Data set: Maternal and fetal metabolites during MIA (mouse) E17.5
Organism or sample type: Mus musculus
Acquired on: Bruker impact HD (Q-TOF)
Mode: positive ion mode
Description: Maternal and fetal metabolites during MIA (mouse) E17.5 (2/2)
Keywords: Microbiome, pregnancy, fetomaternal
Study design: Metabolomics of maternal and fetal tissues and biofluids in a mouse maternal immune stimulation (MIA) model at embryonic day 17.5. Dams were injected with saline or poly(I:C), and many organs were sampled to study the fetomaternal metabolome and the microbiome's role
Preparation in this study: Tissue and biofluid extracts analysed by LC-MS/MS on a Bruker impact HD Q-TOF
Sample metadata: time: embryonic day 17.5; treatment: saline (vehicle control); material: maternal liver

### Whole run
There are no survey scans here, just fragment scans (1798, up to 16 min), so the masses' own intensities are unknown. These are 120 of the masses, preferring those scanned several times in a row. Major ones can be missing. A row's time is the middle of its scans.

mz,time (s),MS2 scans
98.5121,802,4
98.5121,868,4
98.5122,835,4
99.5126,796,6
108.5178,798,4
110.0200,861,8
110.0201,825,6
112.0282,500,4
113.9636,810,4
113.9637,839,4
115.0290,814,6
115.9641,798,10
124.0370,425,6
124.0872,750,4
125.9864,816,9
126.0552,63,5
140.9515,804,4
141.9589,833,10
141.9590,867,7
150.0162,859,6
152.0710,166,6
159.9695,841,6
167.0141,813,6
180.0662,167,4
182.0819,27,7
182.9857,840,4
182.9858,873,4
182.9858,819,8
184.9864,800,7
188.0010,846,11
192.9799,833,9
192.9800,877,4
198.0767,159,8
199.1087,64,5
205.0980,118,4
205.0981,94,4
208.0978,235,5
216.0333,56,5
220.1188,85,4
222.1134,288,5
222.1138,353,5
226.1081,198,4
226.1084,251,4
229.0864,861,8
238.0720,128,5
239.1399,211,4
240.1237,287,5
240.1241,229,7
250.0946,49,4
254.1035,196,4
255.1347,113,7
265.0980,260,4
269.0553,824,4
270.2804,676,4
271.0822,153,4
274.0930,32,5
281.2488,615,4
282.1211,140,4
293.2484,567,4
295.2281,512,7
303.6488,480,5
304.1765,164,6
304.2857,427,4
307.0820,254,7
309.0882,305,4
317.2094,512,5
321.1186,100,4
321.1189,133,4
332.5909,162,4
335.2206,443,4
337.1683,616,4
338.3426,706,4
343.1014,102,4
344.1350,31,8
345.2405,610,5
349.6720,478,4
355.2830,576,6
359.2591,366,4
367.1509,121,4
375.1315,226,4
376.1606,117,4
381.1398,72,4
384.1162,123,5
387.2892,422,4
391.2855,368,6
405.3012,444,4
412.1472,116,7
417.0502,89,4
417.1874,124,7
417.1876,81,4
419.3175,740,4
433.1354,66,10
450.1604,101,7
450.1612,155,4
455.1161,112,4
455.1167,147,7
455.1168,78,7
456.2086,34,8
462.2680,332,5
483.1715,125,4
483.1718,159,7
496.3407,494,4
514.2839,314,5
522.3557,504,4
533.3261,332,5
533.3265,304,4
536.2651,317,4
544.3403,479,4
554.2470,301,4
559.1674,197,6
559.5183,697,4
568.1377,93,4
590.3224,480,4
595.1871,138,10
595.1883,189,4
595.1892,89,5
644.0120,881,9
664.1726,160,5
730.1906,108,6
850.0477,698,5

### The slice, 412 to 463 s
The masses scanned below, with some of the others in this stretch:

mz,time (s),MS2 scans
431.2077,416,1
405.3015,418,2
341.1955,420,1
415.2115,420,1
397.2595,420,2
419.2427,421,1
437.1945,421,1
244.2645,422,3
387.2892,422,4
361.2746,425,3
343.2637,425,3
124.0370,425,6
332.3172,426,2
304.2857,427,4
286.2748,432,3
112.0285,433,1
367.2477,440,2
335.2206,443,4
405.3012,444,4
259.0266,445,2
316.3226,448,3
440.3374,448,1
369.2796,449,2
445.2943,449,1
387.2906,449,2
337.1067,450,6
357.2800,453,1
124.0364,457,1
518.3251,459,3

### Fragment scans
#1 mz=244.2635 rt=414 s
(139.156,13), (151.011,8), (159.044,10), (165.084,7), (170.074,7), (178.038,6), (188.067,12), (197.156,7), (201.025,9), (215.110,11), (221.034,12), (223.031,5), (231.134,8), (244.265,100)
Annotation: Tentative composition C15H34NO+. This scan alone may not settle the call.

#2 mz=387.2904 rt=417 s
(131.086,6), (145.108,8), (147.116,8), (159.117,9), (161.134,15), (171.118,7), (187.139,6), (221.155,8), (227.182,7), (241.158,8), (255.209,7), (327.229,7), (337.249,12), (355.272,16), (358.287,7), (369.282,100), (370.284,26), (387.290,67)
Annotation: Composition C25H39O3+; not identified further.

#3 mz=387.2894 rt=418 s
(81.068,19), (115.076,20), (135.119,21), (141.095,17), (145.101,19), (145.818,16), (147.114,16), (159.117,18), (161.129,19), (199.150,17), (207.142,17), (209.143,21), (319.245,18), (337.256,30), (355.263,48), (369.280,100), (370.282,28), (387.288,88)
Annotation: Composition C25H39O3+; not identified further.

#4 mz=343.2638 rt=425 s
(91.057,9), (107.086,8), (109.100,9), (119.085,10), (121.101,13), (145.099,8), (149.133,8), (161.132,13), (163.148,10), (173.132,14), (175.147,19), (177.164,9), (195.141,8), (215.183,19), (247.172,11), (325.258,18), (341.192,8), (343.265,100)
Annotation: Composition C23H35O2+; not identified further.

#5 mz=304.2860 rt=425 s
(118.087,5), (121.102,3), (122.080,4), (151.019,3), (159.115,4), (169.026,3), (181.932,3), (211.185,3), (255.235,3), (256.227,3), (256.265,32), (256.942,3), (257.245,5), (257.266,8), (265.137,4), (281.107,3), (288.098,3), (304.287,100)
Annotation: Ranked ion formulas (unconfirmed): C17H38NO3+, score 0.56. Top candidate: [M+H]+ of C17H37NO3. Under C17H38NO3+: assigned product ions: 256.265 C16H34NO+, 256.227 C15H30NO2+, 121.102 C9H13+, 118.087 C5H12NO2+. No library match.

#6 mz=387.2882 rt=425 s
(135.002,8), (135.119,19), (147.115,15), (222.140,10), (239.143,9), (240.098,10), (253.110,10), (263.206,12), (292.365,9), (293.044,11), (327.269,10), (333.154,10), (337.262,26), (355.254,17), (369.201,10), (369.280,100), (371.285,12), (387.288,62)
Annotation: Tentative composition C25H39O3+. This scan alone may not settle the call.

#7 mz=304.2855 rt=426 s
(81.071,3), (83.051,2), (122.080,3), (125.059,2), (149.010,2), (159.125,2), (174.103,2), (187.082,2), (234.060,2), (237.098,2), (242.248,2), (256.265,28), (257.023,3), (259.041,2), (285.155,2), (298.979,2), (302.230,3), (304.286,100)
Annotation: Tentative composition C17H38NO3+.

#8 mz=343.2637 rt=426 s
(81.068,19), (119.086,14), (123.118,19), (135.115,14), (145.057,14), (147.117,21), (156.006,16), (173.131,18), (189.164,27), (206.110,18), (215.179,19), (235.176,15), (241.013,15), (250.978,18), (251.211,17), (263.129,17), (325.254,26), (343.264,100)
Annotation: Composition C23H35O2+; not identified further. Much of the strong signal is not assigned to this ion.

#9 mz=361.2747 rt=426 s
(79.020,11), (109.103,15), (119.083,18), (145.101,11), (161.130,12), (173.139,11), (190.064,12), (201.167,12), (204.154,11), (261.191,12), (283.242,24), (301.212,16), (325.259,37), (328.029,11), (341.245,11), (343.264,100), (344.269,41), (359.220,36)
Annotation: Composition C23H37O3+; not identified further.

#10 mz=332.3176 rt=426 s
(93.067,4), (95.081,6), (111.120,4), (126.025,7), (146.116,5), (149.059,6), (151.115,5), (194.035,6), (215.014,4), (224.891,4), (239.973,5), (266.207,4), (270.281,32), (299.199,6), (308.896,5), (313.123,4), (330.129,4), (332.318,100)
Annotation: Tentative composition C19H42NO3+.

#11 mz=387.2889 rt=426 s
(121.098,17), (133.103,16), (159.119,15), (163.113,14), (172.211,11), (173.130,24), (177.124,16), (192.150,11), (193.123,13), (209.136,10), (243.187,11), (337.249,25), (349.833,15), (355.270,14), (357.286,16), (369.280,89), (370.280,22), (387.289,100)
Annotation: Composition C25H39O3+; not identified further. This scan alone may not settle the call.

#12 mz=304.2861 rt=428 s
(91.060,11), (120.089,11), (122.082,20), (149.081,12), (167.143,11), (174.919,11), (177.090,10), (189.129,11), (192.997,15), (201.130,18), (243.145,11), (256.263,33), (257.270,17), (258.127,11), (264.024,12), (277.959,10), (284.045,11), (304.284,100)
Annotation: Tentative composition C17H38NO3+.

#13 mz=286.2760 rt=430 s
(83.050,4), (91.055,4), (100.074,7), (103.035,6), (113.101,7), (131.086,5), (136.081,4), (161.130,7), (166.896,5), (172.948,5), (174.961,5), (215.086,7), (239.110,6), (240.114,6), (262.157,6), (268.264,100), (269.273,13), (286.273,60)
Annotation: Tentative composition C17H36NO2+.
Peak assignments: m/z 83.050 C5H7O+ | m/z 91.055 C7H7+ | m/z 268.264 C17H34NO+ (loss of H2O) | m/z 286.273 C17H36NO2+ precursor

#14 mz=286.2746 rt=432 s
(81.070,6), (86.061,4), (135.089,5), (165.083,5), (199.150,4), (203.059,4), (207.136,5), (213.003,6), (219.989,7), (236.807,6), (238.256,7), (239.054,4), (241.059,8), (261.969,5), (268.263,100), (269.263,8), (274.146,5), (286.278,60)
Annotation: Losses from the precursor: H2O to 268.263. Ranked ion formulas (unconfirmed): C17H36NO2+, score 0.62. Top candidate: [M+H]+ of C17H35NO2. Under C17H36NO2+: assigned product ions: 268.263 C17H34NO+, 81.070 C6H9+. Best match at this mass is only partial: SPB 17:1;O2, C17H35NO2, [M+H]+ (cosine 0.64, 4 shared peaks).

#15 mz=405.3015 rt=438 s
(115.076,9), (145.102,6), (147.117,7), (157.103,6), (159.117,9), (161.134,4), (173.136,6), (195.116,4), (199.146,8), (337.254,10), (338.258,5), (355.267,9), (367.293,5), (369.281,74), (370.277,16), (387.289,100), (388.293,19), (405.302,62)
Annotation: Tentatively COC(=O)CCC(C)C1CCC2C3CC(=O)C4CC(O)CCC4(C)C3CCC12C or a related isomer (C25H40O4, [M+H]+). Likely class: Steroids and steroid derivatives.
Peak assignments: m/z 115.076 C6H11O2+ | m/z 145.102 C11H13+ | m/z 147.117 C11H15+ | m/z 159.117 C12H15+ | m/z 195.116 C15H15+ | m/z 337.254 C24H33O+ | m/z 369.281 C25H37O2+ (loss of 2 H2O) | m/z 387.289 C25H39O3+ (loss of H2O) | m/z 405.302 C25H41O4+ precursor

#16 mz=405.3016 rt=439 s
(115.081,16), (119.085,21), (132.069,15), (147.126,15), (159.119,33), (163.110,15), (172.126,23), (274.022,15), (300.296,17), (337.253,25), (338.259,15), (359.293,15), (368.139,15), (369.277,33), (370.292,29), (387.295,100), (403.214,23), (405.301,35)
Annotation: Tentative composition C25H41O4+. Much of the strong signal is not assigned to this ion.

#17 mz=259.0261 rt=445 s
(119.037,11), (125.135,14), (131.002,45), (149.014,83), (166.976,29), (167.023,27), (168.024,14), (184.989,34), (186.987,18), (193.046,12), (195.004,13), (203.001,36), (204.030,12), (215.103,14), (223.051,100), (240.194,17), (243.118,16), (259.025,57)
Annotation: Likely metal adduct ion.

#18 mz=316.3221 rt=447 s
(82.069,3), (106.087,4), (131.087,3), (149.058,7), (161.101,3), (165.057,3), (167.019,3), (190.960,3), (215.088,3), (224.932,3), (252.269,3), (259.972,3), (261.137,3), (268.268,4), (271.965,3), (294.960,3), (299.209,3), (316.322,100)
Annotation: Tentative composition C19H42NO2+.

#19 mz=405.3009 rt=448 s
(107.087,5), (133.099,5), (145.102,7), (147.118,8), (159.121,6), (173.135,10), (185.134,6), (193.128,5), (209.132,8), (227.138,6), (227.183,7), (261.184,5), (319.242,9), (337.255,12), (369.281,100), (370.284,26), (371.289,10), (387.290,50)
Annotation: Composition C25H41O4+; not identified further. Likely class: Steroids and steroid derivatives.
Peak assignments: m/z 145.102 C11H13+ | m/z 147.118 C11H15+ | m/z 185.134 C14H17+ | m/z 209.132 C16H17+ | m/z 319.242 C24H31+ | m/z 337.255 C24H33O+ | m/z 369.281 C25H37O2+ (loss of 2 H2O) | m/z 387.290 C25H39O3+ (loss of H2O)
Ranked candidates for C25H40O4 [M+H]+: COC(=O)CCC(C)C1CCC2C3C(=O)CC4CC(O)CCC4(C)C3CCC12C: 5% | 7b-Hydroxy-3-oxo-5b-cholan-24-oate, COC(=O)CCC(C)C1CCC2C3C(O)CC4CC(=O)CCC4(C)C3CCC12C: 4% | COC1CCC2(C)C(CCC3C2CC(=O)C2(C)C(C(C)CCC(=O)O)CCC32)C1: 4% | something else: 87%

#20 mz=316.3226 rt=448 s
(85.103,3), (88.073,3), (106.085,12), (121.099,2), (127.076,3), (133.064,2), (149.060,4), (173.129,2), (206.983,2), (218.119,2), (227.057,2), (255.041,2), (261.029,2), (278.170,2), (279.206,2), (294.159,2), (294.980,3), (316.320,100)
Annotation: Tentative composition C19H42NO2+. This scan alone may not settle the call.

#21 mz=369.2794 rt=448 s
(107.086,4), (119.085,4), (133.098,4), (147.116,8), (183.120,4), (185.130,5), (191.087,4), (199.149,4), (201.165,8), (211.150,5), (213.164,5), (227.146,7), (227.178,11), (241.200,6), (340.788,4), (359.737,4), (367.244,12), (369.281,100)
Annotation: Tentative composition C25H37O2+.

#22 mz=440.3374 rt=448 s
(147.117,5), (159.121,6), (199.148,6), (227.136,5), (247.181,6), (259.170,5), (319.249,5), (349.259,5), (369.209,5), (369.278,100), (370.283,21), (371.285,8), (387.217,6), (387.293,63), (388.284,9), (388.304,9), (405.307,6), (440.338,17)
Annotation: Likely formula C25H42O5 ([M+NH4]+, ion C25H46NO5+). Likely class: Steroids and steroid derivatives.
Peak assignments: m/z 147.117 C11H15+ | m/z 199.148 C15H19+ | m/z 319.249 C17H35O5+ | m/z 369.278 C25H37O2+ | m/z 388.284 C24H38NO3+ | m/z 388.304 C21H42NO5+ (loss of C4H4) | m/z 440.338 C25H46NO5+ precursor
Ranked candidates for C25H42O5 [M+NH4]+: CC(CC(C)C1CCC2C3C(O)CC4CC(O)CCC4(C)C3CC(O)C12C)C(=O)O: 15% | CC(CCC(=O)O)C1CCC2C1(C)C(O)CC1C3(C)CCC(O)CC3CC(O)C12C: 11% | 7-Methyl-cholic acid, CC(CCC(=O)O)C1CCC2C3C(CC(O)C12C)C1(C)CCC(O)CC1CC3(C)O: 10% | Homocholic acid, CC(CCCC(=O)O)C1CCC2C3C(O)CC4CC(O)CCC4(C)C3CC(O)C12C: 6% | Cholic Acid, Methyl Ester, COC(=O)CCC(C)C1CCC2C3C(O)CC4CC(O)CCC4(C)C3CC(O)C12C: 5% | something else: 53%

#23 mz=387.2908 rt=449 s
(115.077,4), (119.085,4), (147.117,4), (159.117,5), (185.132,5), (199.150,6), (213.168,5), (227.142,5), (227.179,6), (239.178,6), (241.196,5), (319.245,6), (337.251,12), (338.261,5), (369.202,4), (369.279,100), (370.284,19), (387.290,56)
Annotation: Elutes with scan 22, and the two masses fit one molecule, C25H42O5, as [M+NH4]+ there and [M+H-2H2O]+ here. [M+H-2H2O]+ of C25H42O5; probably Cholic Acid, Methyl Ester, COC(=O)CCC(C)C1CCC2C3C(O)CC4CC(O)CCC4(C)C3CC(O)C12C or a near isomer. Likely class: Steroids and steroid derivatives.
Peak assignments: m/z 147.117 C11H15+ | m/z 159.117 C12H15+ | m/z 185.132 C14H17+ | m/z 227.179 C17H23+ | m/z 241.196 C18H25+ | m/z 369.279 C25H37O2+ (loss of H2O) | m/z 387.290 C25H39O3+ precursor
Ranked candidates for C25H42O5 [M+H-2H2O]+: Cholic Acid, Methyl Ester, COC(=O)CCC(C)C1CCC2C3C(O)CC4CC(O)CCC4(C)C3CC(O)C12C: 15% | something else: 85%

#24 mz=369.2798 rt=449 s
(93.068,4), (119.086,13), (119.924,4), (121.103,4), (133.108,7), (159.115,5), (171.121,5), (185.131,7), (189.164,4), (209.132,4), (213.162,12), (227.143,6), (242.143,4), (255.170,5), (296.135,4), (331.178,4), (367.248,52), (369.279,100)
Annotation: Tentative composition C25H37O2+.

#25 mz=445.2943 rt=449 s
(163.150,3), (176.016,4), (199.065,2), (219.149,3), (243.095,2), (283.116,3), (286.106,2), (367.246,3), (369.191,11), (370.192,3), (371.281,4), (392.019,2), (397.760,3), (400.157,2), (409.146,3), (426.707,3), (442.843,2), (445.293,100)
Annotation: Comes out with scan 22, and the two masses fit one molecule, C25H42O5, as [M+NH4]+ there and [M+Na]+ here. The ion is then C25H42NaO5+.

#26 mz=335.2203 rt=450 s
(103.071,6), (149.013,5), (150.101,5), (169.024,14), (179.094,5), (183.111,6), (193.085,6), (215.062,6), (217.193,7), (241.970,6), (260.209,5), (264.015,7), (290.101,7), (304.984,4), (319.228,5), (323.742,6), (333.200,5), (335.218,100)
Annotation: Tentative composition C18H32NaO4+. Another ion of the same compound would help confirm this.

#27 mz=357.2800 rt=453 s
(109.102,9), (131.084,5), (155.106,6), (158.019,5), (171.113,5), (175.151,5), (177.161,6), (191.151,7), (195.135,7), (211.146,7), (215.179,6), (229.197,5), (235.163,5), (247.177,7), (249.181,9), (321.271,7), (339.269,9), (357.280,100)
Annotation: Tentative composition C24H37O2+.

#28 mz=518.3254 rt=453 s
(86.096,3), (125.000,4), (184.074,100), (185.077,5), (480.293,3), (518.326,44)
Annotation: Likely formula C26H48NO7P ([M+H]+, ion C26H49NO7P+). Likely class: Glycerophospholipids. This scan alone may not settle the call.
Peak assignments: m/z 184.074 C5H15NO4P+ | m/z 518.326 C26H49NO7P+ precursor

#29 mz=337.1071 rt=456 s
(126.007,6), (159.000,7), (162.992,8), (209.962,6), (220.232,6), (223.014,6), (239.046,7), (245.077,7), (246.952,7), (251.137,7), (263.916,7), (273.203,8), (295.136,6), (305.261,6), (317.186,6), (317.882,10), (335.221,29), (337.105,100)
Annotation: No confident formula. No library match.

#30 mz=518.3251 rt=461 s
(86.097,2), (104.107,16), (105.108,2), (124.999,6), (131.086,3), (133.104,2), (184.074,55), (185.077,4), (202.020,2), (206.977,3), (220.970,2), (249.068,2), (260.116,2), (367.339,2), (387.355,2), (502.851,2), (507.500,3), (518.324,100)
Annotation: Level 3: LPC 18:3 | C26H48NO7P | [M+H]+. Double-bond position and branching are not determined.
Peak assignments: m/z 86.097 C5H12N+ | m/z 104.107 C5H14NO+ | m/z 124.999 C2H6O4P+ | m/z 131.086 C10H11+ | m/z 184.074 C5H15NO4P+ | m/z 518.324 C26H49NO7P+ precursor

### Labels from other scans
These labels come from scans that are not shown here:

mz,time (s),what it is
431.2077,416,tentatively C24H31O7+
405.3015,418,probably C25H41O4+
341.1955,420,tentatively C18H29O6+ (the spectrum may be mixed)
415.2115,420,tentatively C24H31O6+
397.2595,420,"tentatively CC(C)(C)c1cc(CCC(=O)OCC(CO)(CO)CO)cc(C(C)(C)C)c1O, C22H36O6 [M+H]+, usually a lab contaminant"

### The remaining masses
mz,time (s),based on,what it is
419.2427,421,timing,"probably [M+Na]+ of the molecule that gives 397.2595 (C22H36O6), usually a lab contaminant"
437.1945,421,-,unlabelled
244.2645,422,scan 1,tentatively C15H34NO+
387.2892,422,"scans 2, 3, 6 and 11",probably C25H39O3+
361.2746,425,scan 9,probably C23H37O3+
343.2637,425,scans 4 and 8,probably C23H35O2+
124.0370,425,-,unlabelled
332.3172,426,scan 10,tentatively C19H42NO3+
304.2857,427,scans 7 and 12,tentatively C17H38NO3+
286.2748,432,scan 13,tentatively C17H36NO2+
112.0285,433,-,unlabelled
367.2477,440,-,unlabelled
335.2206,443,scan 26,tentatively C18H32NaO4+
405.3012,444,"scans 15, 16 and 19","tentatively COC(=O)CCC(C)C1CCC2C3CC(=O)C4CC(O)CCC4(C)C3CCC12C or an isomer, C25H40O4 [M+H]+"
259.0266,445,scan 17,probably a metal adduct ion
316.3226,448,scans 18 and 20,tentatively C19H42NO2+
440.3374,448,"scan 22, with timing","probably [M+NH4]+ of the molecule that gives 387.2906 (likely Cholic Acid, Methyl Ester or an isomer)"
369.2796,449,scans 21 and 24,tentatively C25H37O2+
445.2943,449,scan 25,probably C25H42NaO5+
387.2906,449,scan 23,"likely Cholic Acid, Methyl Ester or an isomer, C25H42O5 [M+H-2H2O]+"
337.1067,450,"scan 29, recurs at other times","unlabelled (perhaps background, or a peak's tail)"
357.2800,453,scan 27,tentatively C24H37O2+
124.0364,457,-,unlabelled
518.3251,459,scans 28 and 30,"LPC 18:3, C26H48NO7P [M+H]+"

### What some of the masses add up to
- At 420 s, 2 masses probably come from one molecule, tentatively CC(C)(C)c1cc(CCC(=O)OCC(CO)(CO)CO)cc(C(C)(C)C)c1O (C22H36O6), usually a lab contaminant: 397.2595 [M+H]+ and 419.2427 [M+Na]+.
- At 449 s, 2 masses probably come from one molecule, likely Cholic Acid, Methyl Ester or an isomer (C25H42O5): 387.2906 [M+H-2H2O]+ and 440.3374 [M+NH4]+.